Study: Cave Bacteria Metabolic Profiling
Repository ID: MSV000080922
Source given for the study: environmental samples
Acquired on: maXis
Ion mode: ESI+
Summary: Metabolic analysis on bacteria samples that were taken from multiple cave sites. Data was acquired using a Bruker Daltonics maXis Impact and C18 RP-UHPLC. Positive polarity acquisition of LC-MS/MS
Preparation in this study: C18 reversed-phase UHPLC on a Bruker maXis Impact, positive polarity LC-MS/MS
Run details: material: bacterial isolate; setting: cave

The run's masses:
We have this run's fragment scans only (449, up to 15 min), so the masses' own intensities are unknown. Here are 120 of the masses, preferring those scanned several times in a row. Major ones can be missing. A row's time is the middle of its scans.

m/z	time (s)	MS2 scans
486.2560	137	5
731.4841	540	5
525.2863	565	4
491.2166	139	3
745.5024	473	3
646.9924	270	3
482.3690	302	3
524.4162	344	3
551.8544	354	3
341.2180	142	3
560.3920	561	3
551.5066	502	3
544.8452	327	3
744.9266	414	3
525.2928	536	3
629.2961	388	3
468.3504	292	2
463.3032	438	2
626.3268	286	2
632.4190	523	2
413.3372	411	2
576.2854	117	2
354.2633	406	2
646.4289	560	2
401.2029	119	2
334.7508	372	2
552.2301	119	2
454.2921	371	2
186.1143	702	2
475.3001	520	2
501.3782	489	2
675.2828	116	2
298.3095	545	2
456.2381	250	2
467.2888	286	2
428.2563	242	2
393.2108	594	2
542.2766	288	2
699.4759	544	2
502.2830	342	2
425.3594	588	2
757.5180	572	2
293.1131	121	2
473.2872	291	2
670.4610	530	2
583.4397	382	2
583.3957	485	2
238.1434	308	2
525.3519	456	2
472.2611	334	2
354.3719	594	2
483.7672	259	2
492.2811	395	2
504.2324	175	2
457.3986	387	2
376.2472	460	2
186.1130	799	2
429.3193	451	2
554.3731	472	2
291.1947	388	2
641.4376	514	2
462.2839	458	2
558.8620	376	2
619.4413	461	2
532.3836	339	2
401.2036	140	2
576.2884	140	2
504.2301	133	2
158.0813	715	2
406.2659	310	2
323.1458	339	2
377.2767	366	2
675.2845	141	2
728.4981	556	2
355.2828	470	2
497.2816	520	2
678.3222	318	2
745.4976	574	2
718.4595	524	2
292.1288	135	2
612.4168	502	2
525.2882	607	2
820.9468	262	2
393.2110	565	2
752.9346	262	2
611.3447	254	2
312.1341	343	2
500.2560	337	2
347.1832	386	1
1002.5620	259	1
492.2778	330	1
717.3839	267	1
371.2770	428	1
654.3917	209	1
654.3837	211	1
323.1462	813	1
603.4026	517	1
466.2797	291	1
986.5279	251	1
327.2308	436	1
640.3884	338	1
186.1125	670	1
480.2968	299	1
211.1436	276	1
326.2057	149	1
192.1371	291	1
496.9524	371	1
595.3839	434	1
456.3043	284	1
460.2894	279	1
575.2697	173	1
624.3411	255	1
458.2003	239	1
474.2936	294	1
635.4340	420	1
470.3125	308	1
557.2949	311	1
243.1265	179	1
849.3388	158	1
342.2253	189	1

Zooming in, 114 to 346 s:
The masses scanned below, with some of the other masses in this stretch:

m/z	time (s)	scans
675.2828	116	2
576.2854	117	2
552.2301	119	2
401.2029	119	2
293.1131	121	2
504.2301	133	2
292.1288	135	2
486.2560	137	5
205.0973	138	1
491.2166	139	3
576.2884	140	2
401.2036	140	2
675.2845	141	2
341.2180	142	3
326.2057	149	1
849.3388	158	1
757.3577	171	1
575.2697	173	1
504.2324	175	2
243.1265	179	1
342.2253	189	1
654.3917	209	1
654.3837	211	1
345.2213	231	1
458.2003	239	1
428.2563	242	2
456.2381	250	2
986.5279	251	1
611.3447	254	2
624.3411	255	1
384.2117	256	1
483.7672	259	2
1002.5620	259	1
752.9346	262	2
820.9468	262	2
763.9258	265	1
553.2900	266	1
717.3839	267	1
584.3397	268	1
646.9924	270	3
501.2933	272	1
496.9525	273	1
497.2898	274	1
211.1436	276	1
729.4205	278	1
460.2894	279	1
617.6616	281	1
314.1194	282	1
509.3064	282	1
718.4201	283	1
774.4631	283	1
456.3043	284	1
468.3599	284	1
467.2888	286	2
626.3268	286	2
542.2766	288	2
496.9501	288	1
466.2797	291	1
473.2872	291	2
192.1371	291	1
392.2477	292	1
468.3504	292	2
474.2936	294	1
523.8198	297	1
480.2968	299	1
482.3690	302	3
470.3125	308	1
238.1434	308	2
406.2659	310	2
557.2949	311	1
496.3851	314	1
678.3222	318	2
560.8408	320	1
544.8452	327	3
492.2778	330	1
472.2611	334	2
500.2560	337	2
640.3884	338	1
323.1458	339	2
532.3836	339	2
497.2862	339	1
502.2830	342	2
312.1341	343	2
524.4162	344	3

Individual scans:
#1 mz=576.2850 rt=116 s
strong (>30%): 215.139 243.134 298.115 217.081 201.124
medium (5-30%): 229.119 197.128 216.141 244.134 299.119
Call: C24H42N5O11+; most likely C24H41N5O11 as [M+H]+. No structure assigned. Confidence 0.95.
Peaks:
  197.128 C10H17N2O2+
  201.124 C9H17N2O3+
  215.139 C10H19N2O3+
  229.119 C10H17N2O4+
  243.134 C11H19N2O4+
  244.134 C15H18NO2+

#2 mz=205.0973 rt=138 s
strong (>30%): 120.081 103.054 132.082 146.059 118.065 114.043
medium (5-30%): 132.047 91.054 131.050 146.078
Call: Composition C11H13N2O2+; not identified further. Confidence 0.92.
Peaks:
  91.054 C7H7+
  103.054 C8H7+
  118.065 C8H8N+ (C3H5NO2 lost)
  120.081 C8H10N+ (C3H3NO2 lost)
  131.050 C9H7O+ (C2H6N2O lost)
  132.082 C9H10N+ (C2H3NO2 lost)
  146.059 C9H8NO+ (C2H5NO lost)

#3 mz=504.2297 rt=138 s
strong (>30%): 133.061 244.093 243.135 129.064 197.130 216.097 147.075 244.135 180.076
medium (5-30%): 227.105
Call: C20H34N5O10+; most likely C20H33N5O10 as [M+H]+. No structure assigned. Confidence 0.94.
Peaks:
  133.061 C4H9N2O3+
  180.076 C8H10N3O2+
  197.130 C10H17N2O2+
  216.097 C8H14N3O4+
  244.093 C9H14N3O5+
  244.135 C15H18NO2+

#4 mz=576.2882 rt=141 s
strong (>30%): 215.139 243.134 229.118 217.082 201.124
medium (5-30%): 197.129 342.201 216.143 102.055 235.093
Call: C24H42N5O11+; most likely C24H41N5O11 as [M+H]+. No structure assigned. Confidence 0.98.
Peaks:
  102.055 C4H8NO2+
  197.129 C10H17N2O2+
  201.124 C9H17N2O3+
  215.139 C10H19N2O3+
  217.082 C8H13N2O5+
  229.118 C10H17N2O4+
  235.093 C8H15N2O6+
  243.134 C11H19N2O4+

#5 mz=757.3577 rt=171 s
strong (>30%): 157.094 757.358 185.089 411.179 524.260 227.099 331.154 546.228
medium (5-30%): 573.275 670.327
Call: Not annotated.

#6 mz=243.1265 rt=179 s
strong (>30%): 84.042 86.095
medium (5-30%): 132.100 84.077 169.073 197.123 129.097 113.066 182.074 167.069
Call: Neutral losses: CH2O2 to 197.123. Low-mass fragments fit 86.095 C5H12N+. Often a marker: 86.095 (leucine or isoleucine immonium); isomers are possible.

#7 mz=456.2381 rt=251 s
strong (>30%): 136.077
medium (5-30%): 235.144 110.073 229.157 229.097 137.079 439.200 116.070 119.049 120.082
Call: Low-mass fragments fit 116.070 C5H10NO2+.

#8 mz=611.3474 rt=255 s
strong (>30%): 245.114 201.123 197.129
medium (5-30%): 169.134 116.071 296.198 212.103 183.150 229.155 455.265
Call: Low-mass fragments fit 116.071 C5H10NO2+.

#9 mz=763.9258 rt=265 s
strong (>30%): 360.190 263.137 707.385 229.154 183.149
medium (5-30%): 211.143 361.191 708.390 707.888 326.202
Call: Not annotated.

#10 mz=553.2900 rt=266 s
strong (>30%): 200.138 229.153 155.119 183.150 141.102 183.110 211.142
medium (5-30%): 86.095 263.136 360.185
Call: Ion C30H36F3N6O+; neutral C30H35F3N6O, RDBE 15; structure open.
Peaks:
  86.095 C5H12N+
  141.102 C7H13N2O+
  155.119 C8H15N2O+
  183.110 C7H14F3N2+
  183.150 C10H19N2O+
  200.138 C7H17F3N3+
  211.142 C9H18F3N2+

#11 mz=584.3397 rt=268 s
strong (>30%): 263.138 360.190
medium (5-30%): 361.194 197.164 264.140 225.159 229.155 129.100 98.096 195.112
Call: C31H46N5O6+; most likely C31H45N5O6 as [M+H]+. No structure assigned. Confidence 0.94. Likely class: Polypeptides.
Peaks:
  98.096 C6H12N+
  195.112 C10H15N2O2+
  197.164 C11H21N2O+
  225.159 C12H21N2O2+
  229.155 C11H21N2O3+

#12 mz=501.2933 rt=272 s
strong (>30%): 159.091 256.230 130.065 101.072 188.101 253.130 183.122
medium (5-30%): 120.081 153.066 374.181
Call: Low-mass fragments fit 101.072 C4H9N2O+.

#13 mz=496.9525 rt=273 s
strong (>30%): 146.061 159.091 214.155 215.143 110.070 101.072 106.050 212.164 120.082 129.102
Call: Low-mass fragments fit 106.050 C3H8NO3+, 101.072 C4H9N2O+.

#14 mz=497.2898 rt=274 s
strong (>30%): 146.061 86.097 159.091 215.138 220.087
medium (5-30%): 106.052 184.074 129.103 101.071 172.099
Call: Low-mass fragments fit 101.071 C4H9N2O+, 86.097 C5H12N+.

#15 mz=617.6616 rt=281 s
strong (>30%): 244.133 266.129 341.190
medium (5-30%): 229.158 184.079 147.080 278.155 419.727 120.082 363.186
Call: No confident match or formula.

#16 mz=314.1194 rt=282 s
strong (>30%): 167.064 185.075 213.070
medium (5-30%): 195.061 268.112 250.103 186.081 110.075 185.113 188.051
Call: Neutral losses: CH2O2 to 268.112, CH2O2 + H2O to 250.103, C5H7NO3 to 185.075.

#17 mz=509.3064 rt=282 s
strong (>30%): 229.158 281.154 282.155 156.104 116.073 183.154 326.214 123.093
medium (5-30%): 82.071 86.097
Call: Low-mass fragments fit 123.093 C7H11N2+, 86.097 C5H12N+. Often a marker: 86.097 (leucine or isoleucine immonium); isomers are possible.

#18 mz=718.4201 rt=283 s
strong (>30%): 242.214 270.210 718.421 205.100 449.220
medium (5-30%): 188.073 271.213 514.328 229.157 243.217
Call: Formula candidates: C45H56N3O5+ 0.31.

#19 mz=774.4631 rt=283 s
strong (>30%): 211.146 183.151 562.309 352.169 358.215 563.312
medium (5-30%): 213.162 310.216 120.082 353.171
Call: Ion formula probably C42H60N7O7+. A better scan would help confirm this. Confidence 0.69.
Peaks:
  120.082 C8H10N+
  183.151 C10H19N2O+

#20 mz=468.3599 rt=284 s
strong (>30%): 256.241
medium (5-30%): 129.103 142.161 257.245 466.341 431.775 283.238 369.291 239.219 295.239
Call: No confident match or formula.

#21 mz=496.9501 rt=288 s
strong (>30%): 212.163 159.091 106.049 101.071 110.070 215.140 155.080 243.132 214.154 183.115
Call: Low-mass fragments fit 106.049 C3H8NO3+, 101.071 C4H9N2O+.

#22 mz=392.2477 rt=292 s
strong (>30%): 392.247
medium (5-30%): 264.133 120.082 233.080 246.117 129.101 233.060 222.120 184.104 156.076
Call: Unassigned.

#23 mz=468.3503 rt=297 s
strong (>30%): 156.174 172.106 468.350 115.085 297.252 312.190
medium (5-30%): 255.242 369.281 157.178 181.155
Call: C24H46N5O4+; most likely C24H45N5O4 as [M+H]+. No structure assigned. Confidence 0.95. Likely class: Carboxylic acids and derivatives.
Peaks:
  156.174 C10H22N+
  172.106 C7H14N3O2+
  255.242 C15H31N2O+
  297.252 C17H33N2O2+
  312.190 C15H26N3O4+
  468.350 C24H46N5O4+ (precursor)

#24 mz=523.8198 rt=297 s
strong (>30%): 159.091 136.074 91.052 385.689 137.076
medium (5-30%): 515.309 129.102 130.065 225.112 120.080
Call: Not annotated.

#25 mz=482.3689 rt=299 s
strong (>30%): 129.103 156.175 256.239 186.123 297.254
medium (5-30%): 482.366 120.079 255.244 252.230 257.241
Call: C25H48N5O4+; most likely C25H47N5O4 as [M+H]+. No structure assigned. Confidence 0.93.
Peaks:
  120.079 C8H10N+
  129.103 C6H13N2O+
  156.175 C10H22N+
  186.123 C8H16N3O2+
  252.230 C16H30NO+
  255.244 C15H31N2O+
  256.239 C14H30N3O+
  482.366 C25H48N5O4+ (precursor)
Structure candidates for C25H47N5O4 [M+H]+, most likely first:
  CCCCCCCCCC1CC(=O)NCC(=O)NC(CCCCN)C(=O)NC(C(C)C)C(=O)N1 (0.10)
  CC(C)CCCCCCC1CC(=O)NCC(=O)NC(CCCCN)C(=O)NC(C(C)C)C(=O)N1 (in silico) (0.03)
  something else (0.87)

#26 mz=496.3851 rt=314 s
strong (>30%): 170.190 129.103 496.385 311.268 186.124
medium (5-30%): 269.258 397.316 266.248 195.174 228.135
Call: C26H50N5O4+; most likely C26H49N5O4 as [M+H]+. No structure assigned. Confidence 1.00.
Peaks:
  129.103 C6H13N2O+
  170.190 C11H24N+
  186.124 C8H16N3O2+
  195.174 C13H23O+
  228.135 C10H18N3O3+
  266.248 C17H32NO+
  269.258 C16H33N2O+
  311.268 C18H35N2O2+
  397.316 C21H41N4O3+ (C5H9NO lost)
  496.385 C26H50N5O4+ (precursor)

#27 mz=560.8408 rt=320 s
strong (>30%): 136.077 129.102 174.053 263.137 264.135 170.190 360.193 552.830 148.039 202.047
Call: Low-mass fragments fit 170.190 C11H24N+.

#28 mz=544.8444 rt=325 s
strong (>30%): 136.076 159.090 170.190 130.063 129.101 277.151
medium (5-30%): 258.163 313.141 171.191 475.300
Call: Low-mass fragments fit 170.190 C11H24N+.

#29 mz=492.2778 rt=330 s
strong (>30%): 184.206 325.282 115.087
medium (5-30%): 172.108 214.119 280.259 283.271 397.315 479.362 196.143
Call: Low-mass fragments fit 115.087 C5H11N2O+.

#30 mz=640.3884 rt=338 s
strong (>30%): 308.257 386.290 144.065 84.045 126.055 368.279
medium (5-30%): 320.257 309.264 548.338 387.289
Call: C30H58NO13+; most likely C30H57NO13 as [M+H]+. No structure assigned. Confidence 0.78.
Peaks:
  84.045 C4H6NO+
  126.055 C6H8NO2+
  144.065 C6H10NO3+
  308.257 C19H34NO2+
  320.257 C20H34NO2+
  368.279 C21H38NO4+
  386.290 C21H40NO5+
  548.338 C27H50NO10+ (C3H8O3 lost)

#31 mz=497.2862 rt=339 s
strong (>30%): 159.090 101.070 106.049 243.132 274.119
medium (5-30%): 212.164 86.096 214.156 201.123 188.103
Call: Low-mass fragments fit 106.049 C3H8NO3+, 101.070 C4H9N2O+, 86.096 C5H12N+. Often a marker: 86.096 (leucine or isoleucine immonium); isomers are possible.

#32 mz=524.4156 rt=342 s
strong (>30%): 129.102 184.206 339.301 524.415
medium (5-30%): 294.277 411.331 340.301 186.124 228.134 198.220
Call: C28H54N5O4+; most likely C28H53N5O4 as [M+H]+. No structure assigned. Confidence 0.97.
Peaks:
  129.102 C6H13N2O+
  184.206 C12H26N+
  186.124 C8H16N3O2+
  198.220 C13H28N+
  228.134 C10H18N3O3+
  294.277 C19H36NO+
  339.301 C20H39N2O2+
  411.331 C22H43N4O3+
  524.415 C28H54N5O4+ (precursor)
Structure candidates for C28H53N5O4 [M+H]+, most likely first:
  CCCCCCCCCCCC1CC(=O)NCC(=O)NC(CCCCN)C(=O)NC(C(C)CC)C(=O)N1 (0.04)
  CCCCCCCCCCCC1CC(=O)NCC(=O)NC(CCCCN)C(=O)NC(CC(C)C)C(=O)N1 (0.03)
  CCC(C)C1NC(=O)C(CCCCN)NC(=O)CNC(=O)CC(CCCCCCCCC(C)C)NC1=O (in silico) (0.03)
  something else (0.90)

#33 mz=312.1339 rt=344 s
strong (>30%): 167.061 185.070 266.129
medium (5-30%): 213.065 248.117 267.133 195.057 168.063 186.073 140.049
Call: [M+H]+ of C17H17N3O3; best candidate, uncertain: CC(C)C(NC(=O)c1cc2c(cn1)[nH]c1ccccc12)C(=O)O. Confidence 0.56.
Peaks:
  140.049 C10H6N+
  167.061 C11H7N2+
  185.070 C11H9N2O+
  195.057 C12H7N2O+
  213.065 C12H9N2O2+ (C5H9NO lost)
  248.117 C16H14N3+ (CH2O2 + H2O lost)
  266.129 C16H16N3O+ (CH2O2 lost)
Structure candidates for C17H17N3O3 [M+H]+, most likely first:
  CC(C)C(NC(=O)c1cc2c(cn1)[nH]c1ccccc12)C(=O)O (0.56)
  CC(C)C(NC(=O)c1nccc2c1[nH]c1ccccc12)C(=O)O (in silico) (0.05)
  something else (0.39)

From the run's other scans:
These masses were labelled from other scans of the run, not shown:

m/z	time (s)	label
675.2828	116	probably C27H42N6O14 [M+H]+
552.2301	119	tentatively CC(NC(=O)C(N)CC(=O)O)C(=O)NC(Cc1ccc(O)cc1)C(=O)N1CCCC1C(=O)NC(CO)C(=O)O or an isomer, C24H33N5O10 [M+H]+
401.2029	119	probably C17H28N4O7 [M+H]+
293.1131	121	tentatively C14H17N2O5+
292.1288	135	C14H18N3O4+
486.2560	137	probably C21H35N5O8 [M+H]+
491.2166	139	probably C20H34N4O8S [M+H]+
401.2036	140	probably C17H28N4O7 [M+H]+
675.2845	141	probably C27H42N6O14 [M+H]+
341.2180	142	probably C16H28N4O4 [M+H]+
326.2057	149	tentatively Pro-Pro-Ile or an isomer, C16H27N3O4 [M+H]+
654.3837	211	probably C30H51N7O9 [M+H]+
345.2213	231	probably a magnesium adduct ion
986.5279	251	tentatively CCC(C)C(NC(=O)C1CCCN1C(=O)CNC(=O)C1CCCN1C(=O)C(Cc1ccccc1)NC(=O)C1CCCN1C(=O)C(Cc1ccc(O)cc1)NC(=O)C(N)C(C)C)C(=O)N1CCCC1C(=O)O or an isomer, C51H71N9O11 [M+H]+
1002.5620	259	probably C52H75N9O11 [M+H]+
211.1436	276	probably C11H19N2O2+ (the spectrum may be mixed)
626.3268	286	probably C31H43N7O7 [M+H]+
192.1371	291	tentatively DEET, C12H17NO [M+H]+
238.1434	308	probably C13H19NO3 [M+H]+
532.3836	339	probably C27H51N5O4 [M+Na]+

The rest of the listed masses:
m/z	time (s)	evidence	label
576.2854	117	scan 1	probably C24H41N5O11 [M+H]+
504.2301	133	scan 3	probably C20H33N5O10 [M+H]+
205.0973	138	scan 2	C11H13N2O2+
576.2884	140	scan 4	probably C24H41N5O11 [M+H]+
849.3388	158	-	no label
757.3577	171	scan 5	no label
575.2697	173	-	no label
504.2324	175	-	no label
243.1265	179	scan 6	no label
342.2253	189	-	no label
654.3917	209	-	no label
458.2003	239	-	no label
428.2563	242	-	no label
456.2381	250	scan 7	no label
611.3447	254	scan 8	no label
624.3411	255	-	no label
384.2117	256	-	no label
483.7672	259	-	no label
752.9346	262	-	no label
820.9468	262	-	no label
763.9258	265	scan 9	no label
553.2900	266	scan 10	C30H36F3N6O+
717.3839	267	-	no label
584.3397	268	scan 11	probably C31H45N5O6 [M+H]+
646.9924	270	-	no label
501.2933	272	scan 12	no label
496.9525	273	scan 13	no label
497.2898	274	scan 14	no label
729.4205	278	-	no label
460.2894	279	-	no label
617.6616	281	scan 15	no label
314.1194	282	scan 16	no label
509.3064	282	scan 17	no label
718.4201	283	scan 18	no label
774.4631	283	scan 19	tentatively C42H60N7O7+
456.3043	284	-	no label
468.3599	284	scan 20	no label
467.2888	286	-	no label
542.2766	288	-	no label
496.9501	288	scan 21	no label
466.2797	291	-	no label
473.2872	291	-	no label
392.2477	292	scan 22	no label
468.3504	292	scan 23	probably C24H45N5O4 [M+H]+
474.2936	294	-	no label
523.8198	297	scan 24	no label
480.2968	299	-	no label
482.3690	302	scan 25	probably C25H47N5O4 [M+H]+
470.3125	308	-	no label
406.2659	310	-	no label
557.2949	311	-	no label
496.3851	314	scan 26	probably C26H49N5O4 [M+H]+
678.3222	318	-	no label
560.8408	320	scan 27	no label
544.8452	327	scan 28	no label
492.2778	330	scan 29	no label
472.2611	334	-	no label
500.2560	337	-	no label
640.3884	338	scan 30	probably C30H57NO13 [M+H]+
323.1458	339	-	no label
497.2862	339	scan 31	no label
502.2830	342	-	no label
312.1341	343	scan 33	tentatively CC(C)C(NC(=O)c1cc2c(cn1)[nH]c1ccccc12)C(=O)O, C17H17N3O3 [M+H]+
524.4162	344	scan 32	probably C28H53N5O4 [M+H]+